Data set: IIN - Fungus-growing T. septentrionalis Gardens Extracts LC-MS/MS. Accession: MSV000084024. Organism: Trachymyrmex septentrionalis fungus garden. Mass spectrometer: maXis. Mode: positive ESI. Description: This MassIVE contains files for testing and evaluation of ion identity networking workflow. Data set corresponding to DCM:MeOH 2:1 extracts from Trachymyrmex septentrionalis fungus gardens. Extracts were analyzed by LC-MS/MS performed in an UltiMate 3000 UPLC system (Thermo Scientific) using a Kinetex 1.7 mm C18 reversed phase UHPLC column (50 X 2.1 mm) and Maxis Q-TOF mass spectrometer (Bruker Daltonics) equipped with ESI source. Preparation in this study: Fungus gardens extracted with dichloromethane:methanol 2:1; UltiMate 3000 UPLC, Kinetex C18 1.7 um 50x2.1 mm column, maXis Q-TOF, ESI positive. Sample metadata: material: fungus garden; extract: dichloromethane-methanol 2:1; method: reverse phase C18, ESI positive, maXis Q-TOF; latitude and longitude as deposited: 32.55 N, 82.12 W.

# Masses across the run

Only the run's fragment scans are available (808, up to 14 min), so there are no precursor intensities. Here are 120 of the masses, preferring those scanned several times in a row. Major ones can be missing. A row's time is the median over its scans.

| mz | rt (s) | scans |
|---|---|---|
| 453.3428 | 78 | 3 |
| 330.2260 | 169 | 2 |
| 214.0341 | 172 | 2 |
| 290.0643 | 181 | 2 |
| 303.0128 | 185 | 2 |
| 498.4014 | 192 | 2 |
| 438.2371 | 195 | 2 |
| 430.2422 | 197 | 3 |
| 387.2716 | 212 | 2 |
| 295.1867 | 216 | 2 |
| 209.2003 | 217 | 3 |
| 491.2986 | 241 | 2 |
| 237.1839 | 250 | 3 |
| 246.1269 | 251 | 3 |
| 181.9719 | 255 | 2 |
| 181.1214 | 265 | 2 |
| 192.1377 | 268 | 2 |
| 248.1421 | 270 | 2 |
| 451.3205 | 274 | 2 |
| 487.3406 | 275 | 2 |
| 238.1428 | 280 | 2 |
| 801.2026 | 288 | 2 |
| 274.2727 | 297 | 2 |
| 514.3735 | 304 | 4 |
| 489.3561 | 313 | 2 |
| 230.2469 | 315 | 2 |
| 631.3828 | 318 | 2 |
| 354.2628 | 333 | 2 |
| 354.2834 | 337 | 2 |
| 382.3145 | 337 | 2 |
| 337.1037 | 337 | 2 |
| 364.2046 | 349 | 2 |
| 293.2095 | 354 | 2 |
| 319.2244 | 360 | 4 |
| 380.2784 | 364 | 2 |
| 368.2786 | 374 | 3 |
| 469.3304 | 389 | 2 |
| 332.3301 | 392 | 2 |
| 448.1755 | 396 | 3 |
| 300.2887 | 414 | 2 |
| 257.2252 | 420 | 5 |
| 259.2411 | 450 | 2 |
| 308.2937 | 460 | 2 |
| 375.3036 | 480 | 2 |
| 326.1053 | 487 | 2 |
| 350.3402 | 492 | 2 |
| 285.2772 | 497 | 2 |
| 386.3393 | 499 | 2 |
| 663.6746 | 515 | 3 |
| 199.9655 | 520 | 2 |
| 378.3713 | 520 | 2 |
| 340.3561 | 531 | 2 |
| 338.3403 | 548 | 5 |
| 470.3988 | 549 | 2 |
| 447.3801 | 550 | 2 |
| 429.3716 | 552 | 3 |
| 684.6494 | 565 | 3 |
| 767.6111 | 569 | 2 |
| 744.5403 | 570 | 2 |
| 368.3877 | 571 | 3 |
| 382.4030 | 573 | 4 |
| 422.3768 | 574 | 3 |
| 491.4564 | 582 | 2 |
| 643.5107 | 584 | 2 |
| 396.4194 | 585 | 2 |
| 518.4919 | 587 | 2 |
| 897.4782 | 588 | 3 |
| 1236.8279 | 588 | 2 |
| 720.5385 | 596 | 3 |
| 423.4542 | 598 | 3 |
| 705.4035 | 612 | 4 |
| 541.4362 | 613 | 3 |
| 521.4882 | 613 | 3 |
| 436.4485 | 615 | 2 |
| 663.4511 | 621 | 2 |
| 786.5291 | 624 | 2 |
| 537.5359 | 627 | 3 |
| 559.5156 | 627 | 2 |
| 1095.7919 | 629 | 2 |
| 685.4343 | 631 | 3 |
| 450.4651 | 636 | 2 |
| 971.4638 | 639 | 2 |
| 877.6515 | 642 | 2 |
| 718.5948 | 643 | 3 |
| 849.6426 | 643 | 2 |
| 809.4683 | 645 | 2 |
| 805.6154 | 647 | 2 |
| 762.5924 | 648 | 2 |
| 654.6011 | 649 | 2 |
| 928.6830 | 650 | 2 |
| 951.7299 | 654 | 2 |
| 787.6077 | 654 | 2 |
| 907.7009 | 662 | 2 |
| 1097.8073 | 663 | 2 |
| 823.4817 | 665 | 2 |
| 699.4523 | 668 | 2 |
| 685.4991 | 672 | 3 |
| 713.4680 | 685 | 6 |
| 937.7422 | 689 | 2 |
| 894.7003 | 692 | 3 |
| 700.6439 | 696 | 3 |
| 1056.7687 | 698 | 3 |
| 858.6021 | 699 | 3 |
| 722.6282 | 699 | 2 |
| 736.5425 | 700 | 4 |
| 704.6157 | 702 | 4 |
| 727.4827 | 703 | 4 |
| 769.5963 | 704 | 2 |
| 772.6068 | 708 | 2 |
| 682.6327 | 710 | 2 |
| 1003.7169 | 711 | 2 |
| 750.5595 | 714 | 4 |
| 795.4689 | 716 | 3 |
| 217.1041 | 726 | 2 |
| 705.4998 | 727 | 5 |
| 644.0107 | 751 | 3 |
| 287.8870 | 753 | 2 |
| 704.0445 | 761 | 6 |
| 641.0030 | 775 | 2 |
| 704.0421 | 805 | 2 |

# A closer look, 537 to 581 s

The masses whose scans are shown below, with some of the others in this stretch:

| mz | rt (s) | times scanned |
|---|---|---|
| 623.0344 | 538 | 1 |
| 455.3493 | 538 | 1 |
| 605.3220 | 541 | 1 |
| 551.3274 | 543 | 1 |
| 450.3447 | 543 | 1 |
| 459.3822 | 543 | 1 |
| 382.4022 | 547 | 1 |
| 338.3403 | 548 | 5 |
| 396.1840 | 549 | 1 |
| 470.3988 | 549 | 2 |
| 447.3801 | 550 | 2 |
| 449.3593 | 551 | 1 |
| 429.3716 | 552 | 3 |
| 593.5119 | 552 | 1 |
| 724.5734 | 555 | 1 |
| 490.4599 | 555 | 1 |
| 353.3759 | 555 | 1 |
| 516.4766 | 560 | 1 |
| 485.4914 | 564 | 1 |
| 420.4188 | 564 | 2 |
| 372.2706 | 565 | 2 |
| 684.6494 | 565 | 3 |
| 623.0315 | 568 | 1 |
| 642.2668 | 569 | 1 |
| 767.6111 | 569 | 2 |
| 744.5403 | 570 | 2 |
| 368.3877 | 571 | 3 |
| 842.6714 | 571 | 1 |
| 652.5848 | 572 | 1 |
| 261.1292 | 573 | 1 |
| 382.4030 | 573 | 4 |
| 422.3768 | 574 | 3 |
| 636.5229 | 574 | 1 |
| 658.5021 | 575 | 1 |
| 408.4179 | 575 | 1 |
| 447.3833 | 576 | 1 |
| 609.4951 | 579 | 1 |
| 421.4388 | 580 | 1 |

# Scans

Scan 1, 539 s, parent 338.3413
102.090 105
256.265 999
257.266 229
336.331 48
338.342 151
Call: [M+H]+ of C22H43NO; a weak lead is N-cyclohexylhexadecanamide, CCCCCCCCCCCCCCCC(=O)NC1CCCCC1 or something close to it. A better scan would help confirm this.
Assigned peaks: 102.090: C5H12NO+ | 256.265: C16H34NO+ | 338.342: C22H44NO+ precursor

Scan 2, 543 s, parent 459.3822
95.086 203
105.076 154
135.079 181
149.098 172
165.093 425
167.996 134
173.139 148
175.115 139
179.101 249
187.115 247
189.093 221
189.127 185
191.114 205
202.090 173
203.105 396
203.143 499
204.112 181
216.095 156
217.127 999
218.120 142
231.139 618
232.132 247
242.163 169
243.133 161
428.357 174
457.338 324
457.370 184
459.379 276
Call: Best ion formula, uncertain: C30H51O3+. Much of the strong signal is not assigned to this ion.

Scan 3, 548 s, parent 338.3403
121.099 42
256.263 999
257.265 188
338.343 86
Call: C22H44NO+; most likely C22H43NO as [M+H]+. No structure assigned. A better scan would help confirm this.
Assigned peaks: 256.263: C16H34NO+ | 338.343: C22H44NO+ precursor
Candidates for C22H43NO [M+H]+, with the chance of each: N-cyclohexylhexadecanamide, CCCCCCCCCCCCCCCC(=O)NC1CCCCC1 (0.27) | not listed (0.73)

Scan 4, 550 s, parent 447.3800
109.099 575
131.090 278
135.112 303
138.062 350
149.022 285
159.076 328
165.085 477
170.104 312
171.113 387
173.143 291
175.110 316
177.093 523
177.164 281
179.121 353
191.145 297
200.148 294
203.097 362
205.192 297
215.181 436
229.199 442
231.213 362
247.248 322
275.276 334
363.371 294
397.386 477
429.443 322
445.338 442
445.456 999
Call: By mass alone: 135.112 C5H15N2O2+. Formula: undetermined. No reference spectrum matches.

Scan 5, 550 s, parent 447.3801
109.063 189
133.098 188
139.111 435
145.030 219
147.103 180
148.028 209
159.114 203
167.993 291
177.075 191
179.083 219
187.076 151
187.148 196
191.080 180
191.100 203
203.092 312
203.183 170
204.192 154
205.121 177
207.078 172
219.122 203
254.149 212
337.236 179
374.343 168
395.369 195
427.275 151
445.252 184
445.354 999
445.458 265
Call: Best ion formula, uncertain: C29H51O3+. Another ion of the same compound would help confirm this. Much of the strong signal is not assigned to this ion.

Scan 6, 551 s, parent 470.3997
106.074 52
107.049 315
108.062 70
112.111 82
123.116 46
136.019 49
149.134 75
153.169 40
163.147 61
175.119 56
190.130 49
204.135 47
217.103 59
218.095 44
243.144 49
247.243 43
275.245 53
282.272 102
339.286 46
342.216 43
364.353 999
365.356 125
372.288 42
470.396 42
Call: Best ion formula, uncertain: C31H52NO2+. Another ion of the same compound would help confirm this. Much of the strong signal is not assigned to this ion.

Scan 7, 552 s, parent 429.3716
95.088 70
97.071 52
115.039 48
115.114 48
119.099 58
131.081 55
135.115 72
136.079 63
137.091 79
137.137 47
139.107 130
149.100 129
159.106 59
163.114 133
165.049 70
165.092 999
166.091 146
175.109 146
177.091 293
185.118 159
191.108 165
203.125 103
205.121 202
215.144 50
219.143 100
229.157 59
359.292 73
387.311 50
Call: Composition C29H49O2+; not identified further.

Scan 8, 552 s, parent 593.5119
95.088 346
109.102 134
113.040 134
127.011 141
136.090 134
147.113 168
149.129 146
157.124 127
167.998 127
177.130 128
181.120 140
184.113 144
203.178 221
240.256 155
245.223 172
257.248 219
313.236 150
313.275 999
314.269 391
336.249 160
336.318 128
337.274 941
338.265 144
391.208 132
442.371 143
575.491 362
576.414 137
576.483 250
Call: Best ion formula, uncertain: C37H69O5+.

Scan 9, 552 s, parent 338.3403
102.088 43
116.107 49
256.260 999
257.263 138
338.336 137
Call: Composition C22H44NO+; not identified further. A better scan would help confirm this. Much of the strong signal is not assigned to this ion.

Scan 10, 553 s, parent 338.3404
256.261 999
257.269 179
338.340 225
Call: Composition C22H44NO+; not identified further. A better scan would help confirm this.

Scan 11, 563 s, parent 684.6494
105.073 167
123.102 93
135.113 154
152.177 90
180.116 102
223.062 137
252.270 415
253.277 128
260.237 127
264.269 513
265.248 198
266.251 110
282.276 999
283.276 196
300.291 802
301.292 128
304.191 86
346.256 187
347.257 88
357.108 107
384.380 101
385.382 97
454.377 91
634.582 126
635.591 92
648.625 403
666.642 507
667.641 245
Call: Composition C42H86NO5+; not identified further.
Assigned peaks: 252.270: C17H34N+ | 260.237: C18H30N+ | 264.269: C18H34N+ | 300.291: C18H38NO2+ | 384.380: C24H50NO2+ | 648.625: C42H82NO3+ | 666.642: C42H84NO4+

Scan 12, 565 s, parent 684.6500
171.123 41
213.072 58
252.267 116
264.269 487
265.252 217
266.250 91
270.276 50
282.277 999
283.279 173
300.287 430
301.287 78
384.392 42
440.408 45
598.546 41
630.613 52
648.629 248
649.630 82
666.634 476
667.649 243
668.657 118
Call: A weak lead: Cer 42:0;O4, C42H85NO5, [M+H]+.
Assigned peaks: 252.267: C17H34N+ | 264.269: C18H34N+ | 265.252: C18H33O+ | 266.250: C17H32NO+ | 282.277: C18H36NO+ | 300.287: C18H38NO2+ | 301.287: C22H37+ | 440.408: C27H54NO3+ | 630.613: C42H80NO2+ | 648.629: C42H82NO3+ | 666.634: C42H84NO4+

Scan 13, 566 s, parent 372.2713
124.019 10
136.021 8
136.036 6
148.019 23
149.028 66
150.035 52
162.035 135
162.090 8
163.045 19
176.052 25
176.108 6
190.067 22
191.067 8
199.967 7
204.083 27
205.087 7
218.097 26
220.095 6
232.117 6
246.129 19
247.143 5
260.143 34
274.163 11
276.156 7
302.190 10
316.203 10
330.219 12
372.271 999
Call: Best ion formula, uncertain: C24H38NS+. A better scan would help confirm this.

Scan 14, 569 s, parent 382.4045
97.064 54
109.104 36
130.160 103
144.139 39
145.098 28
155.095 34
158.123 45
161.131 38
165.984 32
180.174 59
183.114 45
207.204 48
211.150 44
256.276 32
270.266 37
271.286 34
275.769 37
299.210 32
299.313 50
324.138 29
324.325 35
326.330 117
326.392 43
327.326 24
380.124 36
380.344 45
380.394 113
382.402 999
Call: Composition C25H52NO+; not identified further. A better scan would help confirm this.

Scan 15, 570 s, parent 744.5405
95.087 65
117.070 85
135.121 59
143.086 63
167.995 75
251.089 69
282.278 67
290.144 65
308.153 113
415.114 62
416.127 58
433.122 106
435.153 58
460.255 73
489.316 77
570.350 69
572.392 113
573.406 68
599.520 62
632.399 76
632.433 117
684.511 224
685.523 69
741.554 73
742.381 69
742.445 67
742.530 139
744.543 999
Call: By mass alone: 143.086 C11H11+, 117.070 C9H9+, 95.087 C7H11+. Formula: undetermined. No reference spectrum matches.

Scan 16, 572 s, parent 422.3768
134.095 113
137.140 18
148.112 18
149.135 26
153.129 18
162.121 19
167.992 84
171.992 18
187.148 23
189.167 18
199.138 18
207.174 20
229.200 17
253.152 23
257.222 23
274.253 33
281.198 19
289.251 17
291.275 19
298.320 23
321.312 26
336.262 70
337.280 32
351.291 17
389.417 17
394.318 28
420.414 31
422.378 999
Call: Best ion formula, uncertain: C30H48N+. A better scan would help confirm this.

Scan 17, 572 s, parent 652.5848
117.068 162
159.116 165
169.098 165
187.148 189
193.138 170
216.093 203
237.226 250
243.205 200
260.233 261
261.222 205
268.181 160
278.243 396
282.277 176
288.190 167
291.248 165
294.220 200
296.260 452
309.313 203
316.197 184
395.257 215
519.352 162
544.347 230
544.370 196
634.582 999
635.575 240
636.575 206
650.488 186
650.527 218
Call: Best ion formula, uncertain: C40H78NO5+. Much of the strong signal is not assigned to this ion.

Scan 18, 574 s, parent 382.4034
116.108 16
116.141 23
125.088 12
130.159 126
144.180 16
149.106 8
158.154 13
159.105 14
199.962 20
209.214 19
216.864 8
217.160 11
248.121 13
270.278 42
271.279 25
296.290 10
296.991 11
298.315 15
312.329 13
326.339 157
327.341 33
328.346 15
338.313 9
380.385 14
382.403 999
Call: Best ion formula, uncertain: C25H52NO+. A better scan would help confirm this.
Assigned peaks: 116.108: C6H14NO+ | 130.159: C8H20N+ | 158.154: C9H20NO+ | 270.278: C17H36NO+ | 326.339: C21H44NO+ | 382.403: C25H52NO+ precursor

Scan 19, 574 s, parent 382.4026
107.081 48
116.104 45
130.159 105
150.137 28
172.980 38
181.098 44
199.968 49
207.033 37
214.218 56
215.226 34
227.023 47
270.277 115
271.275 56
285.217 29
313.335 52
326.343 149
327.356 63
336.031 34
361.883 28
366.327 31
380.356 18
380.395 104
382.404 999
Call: Composition C25H52NO+; not identified further. A better scan would help confirm this.

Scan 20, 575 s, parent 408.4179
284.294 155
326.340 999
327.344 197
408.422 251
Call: C27H54NO+; most likely C27H53NO as [M+H]+. No structure assigned.
Assigned peaks: 284.294: C18H38NO+ | 326.340: C21H44NO+ | 408.422: C27H54NO+ precursor

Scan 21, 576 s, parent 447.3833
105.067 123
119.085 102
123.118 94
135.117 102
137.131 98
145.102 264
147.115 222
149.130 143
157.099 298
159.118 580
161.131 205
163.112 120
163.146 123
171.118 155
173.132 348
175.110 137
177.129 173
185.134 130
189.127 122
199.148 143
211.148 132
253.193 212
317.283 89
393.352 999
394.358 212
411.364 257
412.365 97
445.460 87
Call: C29H51O3+; most likely C29H50O3 as [M+H]+. No structure assigned. Class: Steroids and steroid derivatives.
Assigned peaks: 119.085: C9H11+ | 123.118: C9H15+ | 135.117: C10H15+ | 137.131: C10H17+ | 145.102: C11H13+ | 147.115: C11H15+ | 159.118: C12H15+ | 161.131: C12H17+ | 163.112: C11H15O+ | 173.132: C13H17+ | 175.110: C12H15O+ | 177.129: C12H17O+ | 185.134: C14H17+ | 189.127: C13H17O+ | 199.148: C15H19+ | 211.148: C16H19+ | 317.283: C22H37O+ | 393.352: C29H45+ | 411.364: C29H47O+

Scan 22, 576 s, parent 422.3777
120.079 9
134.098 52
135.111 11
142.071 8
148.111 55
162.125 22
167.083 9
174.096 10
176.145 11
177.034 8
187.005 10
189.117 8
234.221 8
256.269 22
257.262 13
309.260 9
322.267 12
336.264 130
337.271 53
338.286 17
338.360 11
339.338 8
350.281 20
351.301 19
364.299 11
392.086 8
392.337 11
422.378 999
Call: Best ion formula, uncertain: C30H48N+.

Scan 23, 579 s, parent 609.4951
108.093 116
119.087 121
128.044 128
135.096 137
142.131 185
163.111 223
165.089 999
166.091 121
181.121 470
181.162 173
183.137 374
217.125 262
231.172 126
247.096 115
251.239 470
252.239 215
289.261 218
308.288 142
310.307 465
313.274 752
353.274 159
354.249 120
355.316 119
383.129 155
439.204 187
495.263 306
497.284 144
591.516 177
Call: By mass alone: 119.087 C9H11+. Formula: undetermined. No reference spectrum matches.

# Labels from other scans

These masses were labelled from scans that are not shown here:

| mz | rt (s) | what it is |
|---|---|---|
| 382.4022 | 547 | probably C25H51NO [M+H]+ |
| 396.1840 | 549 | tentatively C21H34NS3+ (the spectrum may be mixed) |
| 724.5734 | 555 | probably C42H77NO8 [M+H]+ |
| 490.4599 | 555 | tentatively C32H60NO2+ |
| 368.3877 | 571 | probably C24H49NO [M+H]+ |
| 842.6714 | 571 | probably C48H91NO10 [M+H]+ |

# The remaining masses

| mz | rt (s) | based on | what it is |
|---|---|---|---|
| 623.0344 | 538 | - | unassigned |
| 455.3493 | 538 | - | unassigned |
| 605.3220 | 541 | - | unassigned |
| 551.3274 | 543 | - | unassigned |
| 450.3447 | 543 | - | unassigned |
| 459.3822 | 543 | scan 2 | tentatively C30H51O3+ (the spectrum may be mixed) |
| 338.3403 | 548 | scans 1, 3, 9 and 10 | tentatively N-cyclohexylhexadecanamide or an isomer, C22H43NO [M+H]+, usually a lab contaminant |
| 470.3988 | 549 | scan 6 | tentatively C31H52NO2+ (the spectrum may be mixed) |
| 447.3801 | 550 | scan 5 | tentatively C29H51O3+ (the spectrum may be mixed) |
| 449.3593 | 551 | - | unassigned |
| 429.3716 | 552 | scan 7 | probably C29H49O2+ |
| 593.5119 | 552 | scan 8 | tentatively C37H69O5+ |
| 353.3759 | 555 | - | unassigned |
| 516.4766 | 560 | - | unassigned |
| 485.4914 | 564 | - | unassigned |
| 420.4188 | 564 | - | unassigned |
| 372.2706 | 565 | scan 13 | tentatively C24H38NS+ |
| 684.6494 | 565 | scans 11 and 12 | tentatively Cer 42:0;O4, C42H85NO5 [M+H]+ |
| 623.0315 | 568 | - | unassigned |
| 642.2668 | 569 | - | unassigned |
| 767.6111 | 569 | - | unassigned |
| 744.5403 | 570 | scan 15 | unassigned |
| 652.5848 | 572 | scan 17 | tentatively C40H78NO5+ (the spectrum may be mixed) |
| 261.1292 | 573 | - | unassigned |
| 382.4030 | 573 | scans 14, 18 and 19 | probably C25H52NO+ |
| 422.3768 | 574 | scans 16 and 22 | tentatively C30H48N+ |
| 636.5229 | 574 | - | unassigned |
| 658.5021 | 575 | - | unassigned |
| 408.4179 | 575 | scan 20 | probably C27H53NO [M+H]+ |
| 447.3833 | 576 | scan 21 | probably C29H50O3 [M+H]+ |
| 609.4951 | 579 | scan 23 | unassigned |
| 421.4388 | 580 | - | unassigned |